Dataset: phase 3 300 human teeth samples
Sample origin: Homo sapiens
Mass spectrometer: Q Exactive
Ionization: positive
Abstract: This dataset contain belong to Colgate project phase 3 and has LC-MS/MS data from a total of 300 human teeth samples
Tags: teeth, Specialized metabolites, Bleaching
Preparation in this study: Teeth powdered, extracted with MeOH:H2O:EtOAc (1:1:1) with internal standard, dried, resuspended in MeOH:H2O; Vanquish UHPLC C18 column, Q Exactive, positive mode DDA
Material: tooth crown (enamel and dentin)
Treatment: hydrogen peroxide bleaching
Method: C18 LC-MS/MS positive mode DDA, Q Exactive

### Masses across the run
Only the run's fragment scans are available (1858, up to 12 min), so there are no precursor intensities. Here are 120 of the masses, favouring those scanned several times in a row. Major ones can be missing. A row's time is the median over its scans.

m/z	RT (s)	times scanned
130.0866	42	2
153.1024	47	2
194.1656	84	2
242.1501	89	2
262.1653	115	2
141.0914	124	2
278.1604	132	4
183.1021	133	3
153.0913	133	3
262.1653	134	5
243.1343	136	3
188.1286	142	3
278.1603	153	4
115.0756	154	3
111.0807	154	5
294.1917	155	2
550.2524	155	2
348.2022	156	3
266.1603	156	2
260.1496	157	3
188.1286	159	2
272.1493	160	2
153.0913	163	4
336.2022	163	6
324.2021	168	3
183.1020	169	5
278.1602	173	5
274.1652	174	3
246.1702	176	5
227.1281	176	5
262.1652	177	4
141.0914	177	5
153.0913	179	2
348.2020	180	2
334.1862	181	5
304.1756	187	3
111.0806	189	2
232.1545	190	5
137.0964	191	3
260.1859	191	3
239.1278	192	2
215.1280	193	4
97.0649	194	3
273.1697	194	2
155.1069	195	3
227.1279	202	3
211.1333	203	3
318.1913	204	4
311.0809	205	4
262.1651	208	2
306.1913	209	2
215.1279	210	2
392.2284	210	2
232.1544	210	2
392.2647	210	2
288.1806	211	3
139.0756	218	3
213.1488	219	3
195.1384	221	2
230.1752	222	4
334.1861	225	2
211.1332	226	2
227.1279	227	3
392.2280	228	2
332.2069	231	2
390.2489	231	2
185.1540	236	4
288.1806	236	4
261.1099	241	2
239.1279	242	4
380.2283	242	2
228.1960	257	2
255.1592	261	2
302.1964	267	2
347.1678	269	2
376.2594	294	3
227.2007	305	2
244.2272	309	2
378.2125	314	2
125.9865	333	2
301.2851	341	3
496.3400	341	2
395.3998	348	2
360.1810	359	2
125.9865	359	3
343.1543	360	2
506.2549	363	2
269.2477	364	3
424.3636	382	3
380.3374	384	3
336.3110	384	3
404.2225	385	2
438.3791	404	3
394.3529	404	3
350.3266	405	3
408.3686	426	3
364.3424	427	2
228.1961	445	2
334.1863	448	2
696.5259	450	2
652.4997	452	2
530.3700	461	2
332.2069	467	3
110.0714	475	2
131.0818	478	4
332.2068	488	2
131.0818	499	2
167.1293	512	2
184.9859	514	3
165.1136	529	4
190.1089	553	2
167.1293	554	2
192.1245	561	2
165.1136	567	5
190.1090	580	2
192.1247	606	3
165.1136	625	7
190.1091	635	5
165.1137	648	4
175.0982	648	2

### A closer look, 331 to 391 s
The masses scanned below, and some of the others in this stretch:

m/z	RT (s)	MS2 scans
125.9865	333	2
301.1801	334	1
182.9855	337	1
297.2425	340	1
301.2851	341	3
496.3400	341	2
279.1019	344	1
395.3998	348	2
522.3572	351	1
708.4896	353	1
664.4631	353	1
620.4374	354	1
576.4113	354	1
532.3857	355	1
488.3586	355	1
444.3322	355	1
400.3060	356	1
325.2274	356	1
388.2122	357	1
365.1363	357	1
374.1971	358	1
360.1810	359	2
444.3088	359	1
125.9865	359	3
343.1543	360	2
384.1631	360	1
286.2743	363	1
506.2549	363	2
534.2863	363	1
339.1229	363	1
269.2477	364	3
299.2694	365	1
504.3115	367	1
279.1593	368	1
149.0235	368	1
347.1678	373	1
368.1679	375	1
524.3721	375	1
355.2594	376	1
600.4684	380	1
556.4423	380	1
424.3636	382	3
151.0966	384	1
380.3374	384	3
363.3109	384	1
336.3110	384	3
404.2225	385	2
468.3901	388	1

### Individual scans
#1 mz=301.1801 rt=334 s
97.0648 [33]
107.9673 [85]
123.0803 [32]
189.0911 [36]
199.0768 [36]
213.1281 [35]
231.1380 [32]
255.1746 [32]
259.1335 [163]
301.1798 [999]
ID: C19H25O3+; most likely C19H24O3 as [M+H]+. No structure assigned. Class: Prenol lipids.
Fragment ions: 301.1798: precursor | 259.1335: C16H19O3+ loss of C3H6 | 255.1746: C18H23O+ loss of CH2O2 | 231.1380: C15H19O2+ loss of C4H6O | 213.1281: C15H17O+ loss of C4H8O2 | 189.0911: C12H13O2+ | 123.0803: C8H11O+ | 97.0648: C6H9O+
Ranked candidates for C19H24O3 [M+H]+: 27% Sageone, CC(C)c1cc2c(c(O)c1O)C1=C(CC2)C(C)(C)CCC1=O | 12% CC1CCCC2(C)C1=C(O)C(=O)c1cc(C(C)C)c(O)cc12 | 61% none of these

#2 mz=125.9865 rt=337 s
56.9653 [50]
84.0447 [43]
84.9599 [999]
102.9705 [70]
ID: Probably not a sample metabolite as such: calcium adduct ion, CaC3H4NO2+.

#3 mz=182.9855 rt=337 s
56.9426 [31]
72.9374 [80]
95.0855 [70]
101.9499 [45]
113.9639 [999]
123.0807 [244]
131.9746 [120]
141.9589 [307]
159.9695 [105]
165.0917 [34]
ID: Likely inorganic or metal-containing ion.

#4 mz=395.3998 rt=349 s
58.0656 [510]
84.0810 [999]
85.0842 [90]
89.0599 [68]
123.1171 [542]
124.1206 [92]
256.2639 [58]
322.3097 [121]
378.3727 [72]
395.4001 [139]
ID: Tentatively N-(2,2,6,6-tetramethylpiperidin-4-yl)hexadecanamide, CCCCCCCCCCCCCCCC(=O)NC1CC(C)(C)NC(C)(C)C1 or a related isomer (C25H50N2O, [M+H]+). Class: Fatty Acyls.
Fragment ions: 395.4001: precursor | 378.3727: C25H48NO+ loss of NH3 | 256.2639: C16H34NO+ | 123.1171: C9H15+ | 84.0810: C5H10N+ | 58.0656: C3H8N+

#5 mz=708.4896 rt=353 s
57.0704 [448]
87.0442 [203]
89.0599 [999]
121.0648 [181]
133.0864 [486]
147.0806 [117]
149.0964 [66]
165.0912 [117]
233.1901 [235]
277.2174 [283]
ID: Likely Octoxynol-11, CC(C)(C)CC(C)(C)c1ccc(OCCOCCOCCOCCOCCOCCOCCOCCOCCOCCOCCO)cc1 (C36H66O12, [M+NH4]+). Class: Benzene and substituted derivatives.
Fragment ions: 277.2174: C18H29O2+ | 233.1901: C16H25O+ | 165.0912: C10H13O2+ | 149.0964: C10H13O+ | 147.0806: C10H11O+ | 133.0864: C6H13O3+ | 121.0648: C8H9O+ | 89.0599: C4H9O2+ | 87.0442: C4H7O2+ | 57.0704: C4H9+
Ranked candidates for C36H66O12 [M+NH4]+: 76% Octoxynol-11, CC(C)(C)CC(C)(C)c1ccc(OCCOCCOCCOCCOCCOCCOCCOCCOCCOCCOCCO)cc1 | 3% CCCCCCCCc1ccc(OCCOCCOCCOCCOCCOCCOCCOCCOCCOCCOCCO)cc1 | 21% none of these

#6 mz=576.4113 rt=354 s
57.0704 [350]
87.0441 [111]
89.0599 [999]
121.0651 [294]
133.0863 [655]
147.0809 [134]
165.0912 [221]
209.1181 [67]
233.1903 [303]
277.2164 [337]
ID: [M+NH4]+ of C30H54O9; best candidate, uncertain: Anapoe-X-114, CC(C)(C)CC(C)(C)c1ccc(OCCOCCOCCOCCOCCOCCOCCOCCO)cc1.
Fragment ions: 277.2164: C18H29O2+ | 233.1903: C16H25O+ | 209.1181: C12H17O3+ | 165.0912: C10H13O2+ | 147.0809: C10H11O+ | 133.0863: C6H13O3+ | 121.0651: C8H9O+ | 89.0599: C4H9O2+ | 87.0441: C4H7O2+ | 57.0704: C4H9+
Ranked candidates for C30H54O9 [M+NH4]+: 52% Anapoe-X-114, CC(C)(C)CC(C)(C)c1ccc(OCCOCCOCCOCCOCCOCCOCCOCCO)cc1 | 11% CCCCCCCCc1ccc(OCCOCCOCCOCCOCCOCCOCCOCCO)cc1 | 37% none of these

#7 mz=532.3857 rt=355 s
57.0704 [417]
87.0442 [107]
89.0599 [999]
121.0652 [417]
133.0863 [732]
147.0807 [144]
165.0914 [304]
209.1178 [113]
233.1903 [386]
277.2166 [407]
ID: Likely CC(C)(C)CC(C)(C)c1ccc(OCCOCCOCCOCCOCCOCCOCCO)cc1 (C28H50O8, [M+NH4]+). Class: Benzene and substituted derivatives.
Fragment ions: 277.2166: C18H29O2+ | 233.1903: C16H25O+ | 209.1178: C12H17O3+ | 165.0914: C10H13O2+ | 147.0807: C10H11O+ | 121.0652: C8H9O+ | 87.0442: C4H7O2+ | 57.0704: C4H9+
Ranked candidates for C28H50O8 [M+NH4]+: 78% CC(C)(C)CC(C)(C)c1ccc(OCCOCCOCCOCCOCCOCCOCCO)cc1 | 22% none of these

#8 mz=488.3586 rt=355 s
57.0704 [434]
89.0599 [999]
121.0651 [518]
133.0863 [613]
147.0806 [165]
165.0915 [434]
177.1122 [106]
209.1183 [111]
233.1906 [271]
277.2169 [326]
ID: Likely CC(C)(C)CC(C)(C)c1ccc(OCCOCCOCCOCCOCCOCCO)cc1 (C26H46O7, [M+NH4]+). Class: Benzene and substituted derivatives.
Fragment ions: 233.1906: C16H25O+ | 209.1183: C12H17O3+ | 165.0915: C10H13O2+ | 147.0806: C10H11O+ | 121.0651: C8H9O+ | 57.0704: C4H9+
Ranked candidates for C26H46O7 [M+NH4]+: 76% CC(C)(C)CC(C)(C)c1ccc(OCCOCCOCCOCCOCCOCCO)cc1 | 24% none of these

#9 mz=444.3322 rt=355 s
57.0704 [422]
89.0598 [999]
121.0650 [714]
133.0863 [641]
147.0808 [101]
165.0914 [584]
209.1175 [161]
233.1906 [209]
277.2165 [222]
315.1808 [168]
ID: Likely CC(C)(C)CC(C)(C)c1ccc(OCCOCCOCCOCCOCCO)cc1 (C24H42O6, [M+NH4]+). Class: Benzene and substituted derivatives.
Fragment ions: 315.1808: C16H27O6+ | 233.1906: C16H25O+ | 209.1175: C12H17O3+ | 165.0914: C10H13O2+ | 147.0808: C10H11O+ | 121.0650: C8H9O+ | 57.0704: C4H9+
Ranked candidates for C24H42O6 [M+NH4]+: 75% CC(C)(C)CC(C)(C)c1ccc(OCCOCCOCCOCCOCCO)cc1 | 25% none of these

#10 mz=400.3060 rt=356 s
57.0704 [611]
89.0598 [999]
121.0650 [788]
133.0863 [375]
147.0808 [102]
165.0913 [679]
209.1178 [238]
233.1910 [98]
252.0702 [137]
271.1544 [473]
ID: Likely Triton X-45(n=4), CC(C)(C)CC(C)(C)c1ccc(OCCOCCOCCOCCO)cc1 (C22H38O5, [M+NH4]+). Class: Benzene and substituted derivatives.
Fragment ions: 271.1544: C14H23O5+ | 209.1178: C12H17O3+ | 165.0913: C10H13O2+ | 147.0808: C10H11O+ | 121.0650: C8H9O+ | 57.0704: C4H9+
Ranked candidates for C22H38O5 [M+NH4]+: 78% Triton X-45(n=4), CC(C)(C)CC(C)(C)c1ccc(OCCOCCOCCOCCO)cc1 | 22% none of these

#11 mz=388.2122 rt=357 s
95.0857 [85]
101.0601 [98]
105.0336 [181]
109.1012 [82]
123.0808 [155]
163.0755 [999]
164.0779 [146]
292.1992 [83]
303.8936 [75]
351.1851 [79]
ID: Tentative composition C22H30NO5+.
Fragment ions: 163.0755: C10H11O2+ | 123.0808: C8H11O+ | 109.1012: C8H13+ | 105.0336: C7H5O+ | 101.0601: C5H9O2+ | 95.0857: C7H11+

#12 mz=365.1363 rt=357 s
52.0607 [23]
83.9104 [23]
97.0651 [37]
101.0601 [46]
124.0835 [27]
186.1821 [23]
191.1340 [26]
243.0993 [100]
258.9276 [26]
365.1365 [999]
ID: Tentative composition C20H22NaO5+. This scan alone may not settle the call.
Fragment ions: 365.1365: precursor | 243.0993: C13H16NaO3+ | 101.0601: C5H9O2+ | 97.0651: C6H9O+

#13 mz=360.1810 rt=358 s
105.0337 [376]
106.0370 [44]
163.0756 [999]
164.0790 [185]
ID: [M+NH4]+ of C20H22O5; best candidate, uncertain: Di(propylene glycol) dibenzoate, CC(COCC(C)OC(=O)c1ccccc1)OC(=O)c1ccccc1. Class: Benzene and substituted derivatives.
Fragment ions: 163.0756: C10H11O2+ | 105.0337: C7H5O+
Ranked candidates for C20H22O5 [M+NH4]+: 63% Di(propylene glycol) dibenzoate, CC(COCC(C)OC(=O)c1ccccc1)OC(=O)c1ccccc1 | 14% 2-(2-benzoyloxypropoxy)propyl benzoate, CC(COC(=O)c1ccccc1)OCC(C)OC(=O)c1ccccc1 | 6% 2-(1-benzoyloxypropan-2-yloxy)propyl benzoate, CC(COC(=O)c1ccccc1)OC(C)COC(=O)c1ccccc1 | 4% 3-(3-benzoyloxypropoxy)propyl benzoate, O=C(OCCCOCCCOC(=O)c1ccccc1)c1ccccc1 | 13% none of these

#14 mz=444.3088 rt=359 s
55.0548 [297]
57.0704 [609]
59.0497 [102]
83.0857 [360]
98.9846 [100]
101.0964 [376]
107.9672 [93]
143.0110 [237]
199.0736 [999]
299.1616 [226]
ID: C20H47NO7P+; most likely C20H43O7P as [M+NH4]+. No structure assigned.
Fragment ions: 299.1616: C12H28O6P+ | 199.0736: C6H16O5P+ | 143.0110: C2H8O5P+ | 101.0964: C6H13O+ | 98.9846: H4O4P+ | 83.0857: C6H11+ | 59.0497: C3H7O+ | 57.0704: C4H9+ | 55.0548: C4H7+

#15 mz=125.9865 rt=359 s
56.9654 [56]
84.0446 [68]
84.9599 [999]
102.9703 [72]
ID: Probably not a sample metabolite as such: calcium adduct ion, CaC3H4NO2+.

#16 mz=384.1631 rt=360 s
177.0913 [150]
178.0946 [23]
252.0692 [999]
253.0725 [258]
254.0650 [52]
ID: C22H26NO3S+; most likely C22H25NO3S as [M+H]+. No structure assigned.
Fragment ions: 252.0692: C12H14NO3S+ | 177.0913: C11H13O2+

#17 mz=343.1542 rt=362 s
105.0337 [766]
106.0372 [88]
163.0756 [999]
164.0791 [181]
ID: Comes out with scan 13, and the two masses fit one molecule, C20H22O5, as [M+NH4]+ there and [M+H]+ here. [M+H]+ of C20H22O5; best candidate, uncertain: Di(propylene glycol) dibenzoate, CC(COCC(C)OC(=O)c1ccccc1)OC(=O)c1ccccc1. Class: Benzene and substituted derivatives.
Fragment ions: 163.0756: C10H11O2+ | 105.0337: C7H5O+
Ranked candidates for C20H22O5 [M+H]+: 61% Di(propylene glycol) dibenzoate, CC(COCC(C)OC(=O)c1ccccc1)OC(=O)c1ccccc1 | 11% 2-(2-benzoyloxypropoxy)propyl benzoate, CC(COC(=O)c1ccccc1)OCC(C)OC(=O)c1ccccc1 | 10% 3-(3-benzoyloxypropoxy)propyl benzoate, O=C(OCCCOCCCOC(=O)c1ccccc1)c1ccccc1 | 9% 2-(1-benzoyloxypropan-2-yloxy)propyl benzoate, CC(COC(=O)c1ccccc1)OC(C)COC(=O)c1ccccc1 | 9% none of these

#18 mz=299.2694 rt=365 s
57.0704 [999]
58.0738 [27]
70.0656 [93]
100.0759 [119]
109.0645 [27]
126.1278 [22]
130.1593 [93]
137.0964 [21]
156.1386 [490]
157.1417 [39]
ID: C17H35N2O2+; most likely C17H34N2O2 as [M+H]+. No structure assigned.
Fragment ions: 156.1386: C9H18NO+ | 130.1593: C8H20N+ | 100.0759: C5H10NO+ | 70.0656: C4H8N+ | 57.0704: C4H9+

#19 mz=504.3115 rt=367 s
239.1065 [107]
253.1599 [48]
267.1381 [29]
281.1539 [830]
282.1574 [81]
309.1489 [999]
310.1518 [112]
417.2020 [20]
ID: Formula candidates: C32H42NO4+, score 0.67. If right, neutral C32H41NO4, [M+H]+. Assuming C32H42NO4+: assigned product ions: 309.1489 C20H21O3+, 281.1539 C19H21O2+, 253.1599 C18H21O+, 239.1065 C16H15O2+. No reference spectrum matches.

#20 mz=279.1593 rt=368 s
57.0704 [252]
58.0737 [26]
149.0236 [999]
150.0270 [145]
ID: Tentatively Dibutyl phthalate, CCCCOC(=O)c1ccccc1C(=O)OCCCC or a related isomer (C16H22O4, [M+H]+). Class: Benzene and substituted derivatives.
Fragment ions: 149.0236: C8H5O3+ | 57.0704: C4H9+

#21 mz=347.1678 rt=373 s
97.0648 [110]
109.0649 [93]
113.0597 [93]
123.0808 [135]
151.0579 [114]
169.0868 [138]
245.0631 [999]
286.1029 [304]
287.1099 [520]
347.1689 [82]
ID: Small ions: 123.0808 C8H11O+, 113.0597 C6H9O2+, 109.0649 C7H9O+, 97.0648 C6H9O+. Formula candidates: C20H27O3S+, score 0.29; C14H28NaO8+, score 0.21. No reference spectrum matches.

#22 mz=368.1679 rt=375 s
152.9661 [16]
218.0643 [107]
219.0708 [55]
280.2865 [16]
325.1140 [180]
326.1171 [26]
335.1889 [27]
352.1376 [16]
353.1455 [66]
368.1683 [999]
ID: C22H26NO2S+; most likely C22H25NO2S as [M+H]+. No structure assigned.
Fragment ions: 368.1683: precursor | 353.1455: C21H23NO2S+• | 352.1376: C21H22NO2S+ loss of CH4 | 335.1889: C22H25NO2+• | 325.1140: C19H19NO2S+• | 219.0708: C12H13NOS+• | 218.0643: C12H12NOS+

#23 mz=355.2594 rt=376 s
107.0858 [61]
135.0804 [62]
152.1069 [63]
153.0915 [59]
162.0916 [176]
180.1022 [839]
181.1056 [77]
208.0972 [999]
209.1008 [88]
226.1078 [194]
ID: C19H35N2O4+; most likely C19H31NO4 as [M+NH4]+. No structure assigned.
Fragment ions: 226.1078: C11H16NO4+ | 180.1022: C10H14NO2+ | 162.0916: C10H12NO+ | 153.0915: C9H13O2+ | 152.1069: C9H14NO+ | 135.0804: C9H11O+ | 107.0858: C8H11+

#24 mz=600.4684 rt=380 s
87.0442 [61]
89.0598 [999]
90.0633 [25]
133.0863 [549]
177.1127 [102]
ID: Likely Polidocanol, CCCCCCCCCCCCOCCOCCOCCOCCOCCOCCOCCOCCOCCO or a close isomer (C30H62O10, [M+NH4]+). Class: Organooxygen compounds.
Fragment ions: 177.1127: C8H17O4+ | 133.0863: C6H13O3+ | 89.0598: C4H9O2+ | 87.0442: C4H7O2+

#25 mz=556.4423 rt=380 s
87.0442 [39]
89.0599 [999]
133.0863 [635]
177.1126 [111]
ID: Likely Octaethylene glycol monododecyl ether, CCCCCCCCCCCCOCCOCCOCCOCCOCCOCCOCCOCCO or a close isomer (C28H58O9, [M+NH4]+). Class: Organooxygen compounds.
Fragment ions: 177.1126: C8H17O4+ | 133.0863: C6H13O3+ | 89.0599: C4H9O2+

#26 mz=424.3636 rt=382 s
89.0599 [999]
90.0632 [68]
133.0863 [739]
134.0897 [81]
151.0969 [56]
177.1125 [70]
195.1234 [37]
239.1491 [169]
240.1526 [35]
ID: Likely Laureth-5, CCCCCCCCCCCCOCCOCCOCCOCCOCCO or a close isomer (C22H46O6, [M+NH4]+). Class: Organooxygen compounds.
Fragment ions: 239.1491: C10H23O6+ | 151.0969: C6H15O4+
Ranked candidates for C22H46O6 [M+NH4]+: 49% Laureth-5, CCCCCCCCCCCCOCCOCCOCCOCCOCCO | 17% CCCCCCCCCCC(C)OCCOCCOCCOCCOCCO | 9% CCCCCCCCCC(CC)OCCOCCOCCOCCOCCO | 4% CCCCCCCC(CCCC)OCCOCCOCCOCCOCCO | 21% none of these

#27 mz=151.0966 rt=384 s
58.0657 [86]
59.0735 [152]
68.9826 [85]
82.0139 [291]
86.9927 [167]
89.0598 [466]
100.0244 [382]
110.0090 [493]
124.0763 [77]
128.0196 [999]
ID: Ion formula C6H15O4+; adduct and structure open. Possibly formed in the source. Much of the strong signal is not assigned to this ion.

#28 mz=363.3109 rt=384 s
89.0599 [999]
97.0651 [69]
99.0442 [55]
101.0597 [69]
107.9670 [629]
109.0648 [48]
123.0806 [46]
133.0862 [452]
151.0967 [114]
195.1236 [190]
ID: Tentatively 3,6,9,12-Tetraoxatetracosan-1-ol, CCCCCCCCCCCCOCCOCCOCCOCCO or a related isomer (C20H42O5, [M+H]+). Class: Organooxygen compounds.
Fragment ions: 195.1236: C8H19O5+ | 151.0967: C6H15O4+ | 123.0806: C8H11O+ | 109.0648: C7H9O+ | 101.0597: C5H9O2+ | 99.0442: C5H7O2+ | 97.0651: C6H9O+

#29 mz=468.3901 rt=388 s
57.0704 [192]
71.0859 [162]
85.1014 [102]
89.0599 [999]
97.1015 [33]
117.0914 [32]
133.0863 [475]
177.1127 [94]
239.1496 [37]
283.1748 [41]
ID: Tentatively Hexaethylene glycol monododecyl ether, CCCCCCCCCCCCOCCOCCOCCOCCOCCOCCO or a related isomer (C24H50O7, [M+NH4]+). Class: Organooxygen compounds.
Fragment ions: 283.1748: C12H27O7+ | 85.1014: C6H13+ | 71.0859: C5H11+ | 57.0704: C4H9+

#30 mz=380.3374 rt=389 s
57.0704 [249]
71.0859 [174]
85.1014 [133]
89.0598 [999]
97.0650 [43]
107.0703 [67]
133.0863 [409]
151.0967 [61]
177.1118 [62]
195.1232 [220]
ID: Elutes with scan 28, and together they fit one molecule, C20H42O5, as [M+H]+ there and [M+NH4]+ here. Likely 3,6,9,12-Tetraoxatetracosan-1-ol, CCCCCCCCCCCCOCCOCCOCCOCCO or a close isomer (C20H42O5, [M+NH4]+). Class: Organooxygen compounds.
Fragment ions: 195.1232: C8H19O5+ | 151.0967: C6H15O4+ | 107.0703: C4H11O3+ | 97.0650: C6H9O+ | 85.1014: C6H13+ | 71.0859: C5H11+ | 57.0704: C4H9+

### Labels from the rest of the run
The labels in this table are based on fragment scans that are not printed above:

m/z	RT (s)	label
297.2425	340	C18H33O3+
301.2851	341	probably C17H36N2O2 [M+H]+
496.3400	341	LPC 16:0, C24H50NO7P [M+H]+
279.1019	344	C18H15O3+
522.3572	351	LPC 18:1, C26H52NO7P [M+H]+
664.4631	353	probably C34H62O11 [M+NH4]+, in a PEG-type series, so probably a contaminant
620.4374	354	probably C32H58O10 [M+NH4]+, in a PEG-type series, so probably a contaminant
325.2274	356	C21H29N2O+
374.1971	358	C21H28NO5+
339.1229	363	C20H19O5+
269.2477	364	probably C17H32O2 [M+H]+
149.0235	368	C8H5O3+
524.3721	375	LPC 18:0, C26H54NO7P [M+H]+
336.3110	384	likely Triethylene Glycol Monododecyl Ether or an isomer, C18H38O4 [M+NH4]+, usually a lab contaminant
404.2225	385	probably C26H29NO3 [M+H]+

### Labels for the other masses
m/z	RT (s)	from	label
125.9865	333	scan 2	probably a calcium adduct ion
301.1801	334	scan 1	probably C19H24O3 [M+H]+
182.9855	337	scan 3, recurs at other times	probably an inorganic or metal-containing ion (perhaps background, or a peak's tail)
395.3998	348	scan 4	tentatively N-(2,2,6,6-tetramethylpiperidin-4-yl)hexadecanamide or an isomer, C25H50N2O [M+H]+, usually a lab contaminant
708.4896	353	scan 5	likely Octoxynol-11, C36H66O12 [M+NH4]+, usually a lab contaminant
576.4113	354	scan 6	tentatively Anapoe-X-114, C30H54O9 [M+NH4]+, usually a lab contaminant
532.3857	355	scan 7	likely CC(C)(C)CC(C)(C)c1ccc(OCCOCCOCCOCCOCCOCCOCCO)cc1, C28H50O8 [M+NH4]+, usually a lab contaminant
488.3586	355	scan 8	likely CC(C)(C)CC(C)(C)c1ccc(OCCOCCOCCOCCOCCOCCO)cc1, C26H46O7 [M+NH4]+, usually a lab contaminant
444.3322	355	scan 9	likely CC(C)(C)CC(C)(C)c1ccc(OCCOCCOCCOCCOCCO)cc1, C24H42O6 [M+NH4]+, usually a lab contaminant
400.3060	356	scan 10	likely Triton X-45(n=4), C22H38O5 [M+NH4]+, usually a lab contaminant
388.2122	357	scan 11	tentatively C22H30NO5+
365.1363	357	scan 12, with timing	probably [M+Na]+ of the molecule that gives 343.1543 (tentatively Di(propylene glycol) dibenzoate), usually a lab contaminant
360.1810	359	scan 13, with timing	probably [M+NH4]+ of the molecule that gives 343.1543 (tentatively Di(propylene glycol) dibenzoate), usually a lab contaminant
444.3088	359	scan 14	probably C20H43O7P [M+NH4]+
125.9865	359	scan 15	probably a calcium adduct ion
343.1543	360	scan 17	tentatively Di(propylene glycol) dibenzoate, C20H22O5 [M+H]+, usually a lab contaminant
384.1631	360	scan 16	probably C22H25NO3S [M+H]+
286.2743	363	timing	probably [M+NH4]+ of the molecule that gives 269.2477 (C17H32O2)
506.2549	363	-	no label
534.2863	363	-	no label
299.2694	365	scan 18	probably C17H34N2O2 [M+H]+
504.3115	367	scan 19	no label
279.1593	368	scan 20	tentatively Dibutyl phthalate or an isomer, C16H22O4 [M+H]+, usually a lab contaminant
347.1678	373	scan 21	no label
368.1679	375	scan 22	probably C22H25NO2S [M+H]+
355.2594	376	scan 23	probably C19H31NO4 [M+NH4]+
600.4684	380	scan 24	likely Polidocanol or an isomer, C30H62O10 [M+NH4]+, usually a lab contaminant
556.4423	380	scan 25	likely Octaethylene glycol monododecyl ether or an isomer, C28H58O9 [M+NH4]+, usually a lab contaminant
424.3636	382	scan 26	likely Laureth-5 or an isomer, C22H46O6 [M+NH4]+, usually a lab contaminant
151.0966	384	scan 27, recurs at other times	probably C6H15O4+ (the spectrum may be mixed) (perhaps background, or a peak's tail)
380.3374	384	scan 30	likely 3,6,9,12-Tetraoxatetracosan-1-ol or an isomer, C20H42O5 [M+NH4]+, usually a lab contaminant
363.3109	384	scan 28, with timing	probably [M+H]+ of the molecule that gives 380.3374 (likely 3,6,9,12-Tetraoxatetracosan-1-ol or an isomer), usually a lab contaminant
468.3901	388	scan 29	tentatively Hexaethylene glycol monododecyl ether or an isomer, C24H50O7 [M+NH4]+, usually a lab contaminant

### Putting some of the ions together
- At 360 s, 3 masses probably come from one molecule, tentatively Di(propylene glycol) dibenzoate (C20H22O5), usually a lab contaminant: 343.1543 [M+H]+, 365.1363 [M+Na]+ and 360.1810 [M+NH4]+.
- At 364 s, 2 masses probably come from one molecule, C17H32O2: 269.2477 [M+H]+ and 286.2743 [M+NH4]+.
- At 384 s, 2 masses probably come from one molecule, likely 3,6,9,12-Tetraoxatetracosan-1-ol or an isomer (C20H42O5), usually a lab contaminant: 380.3374 [M+NH4]+ and 363.3109 [M+H]+.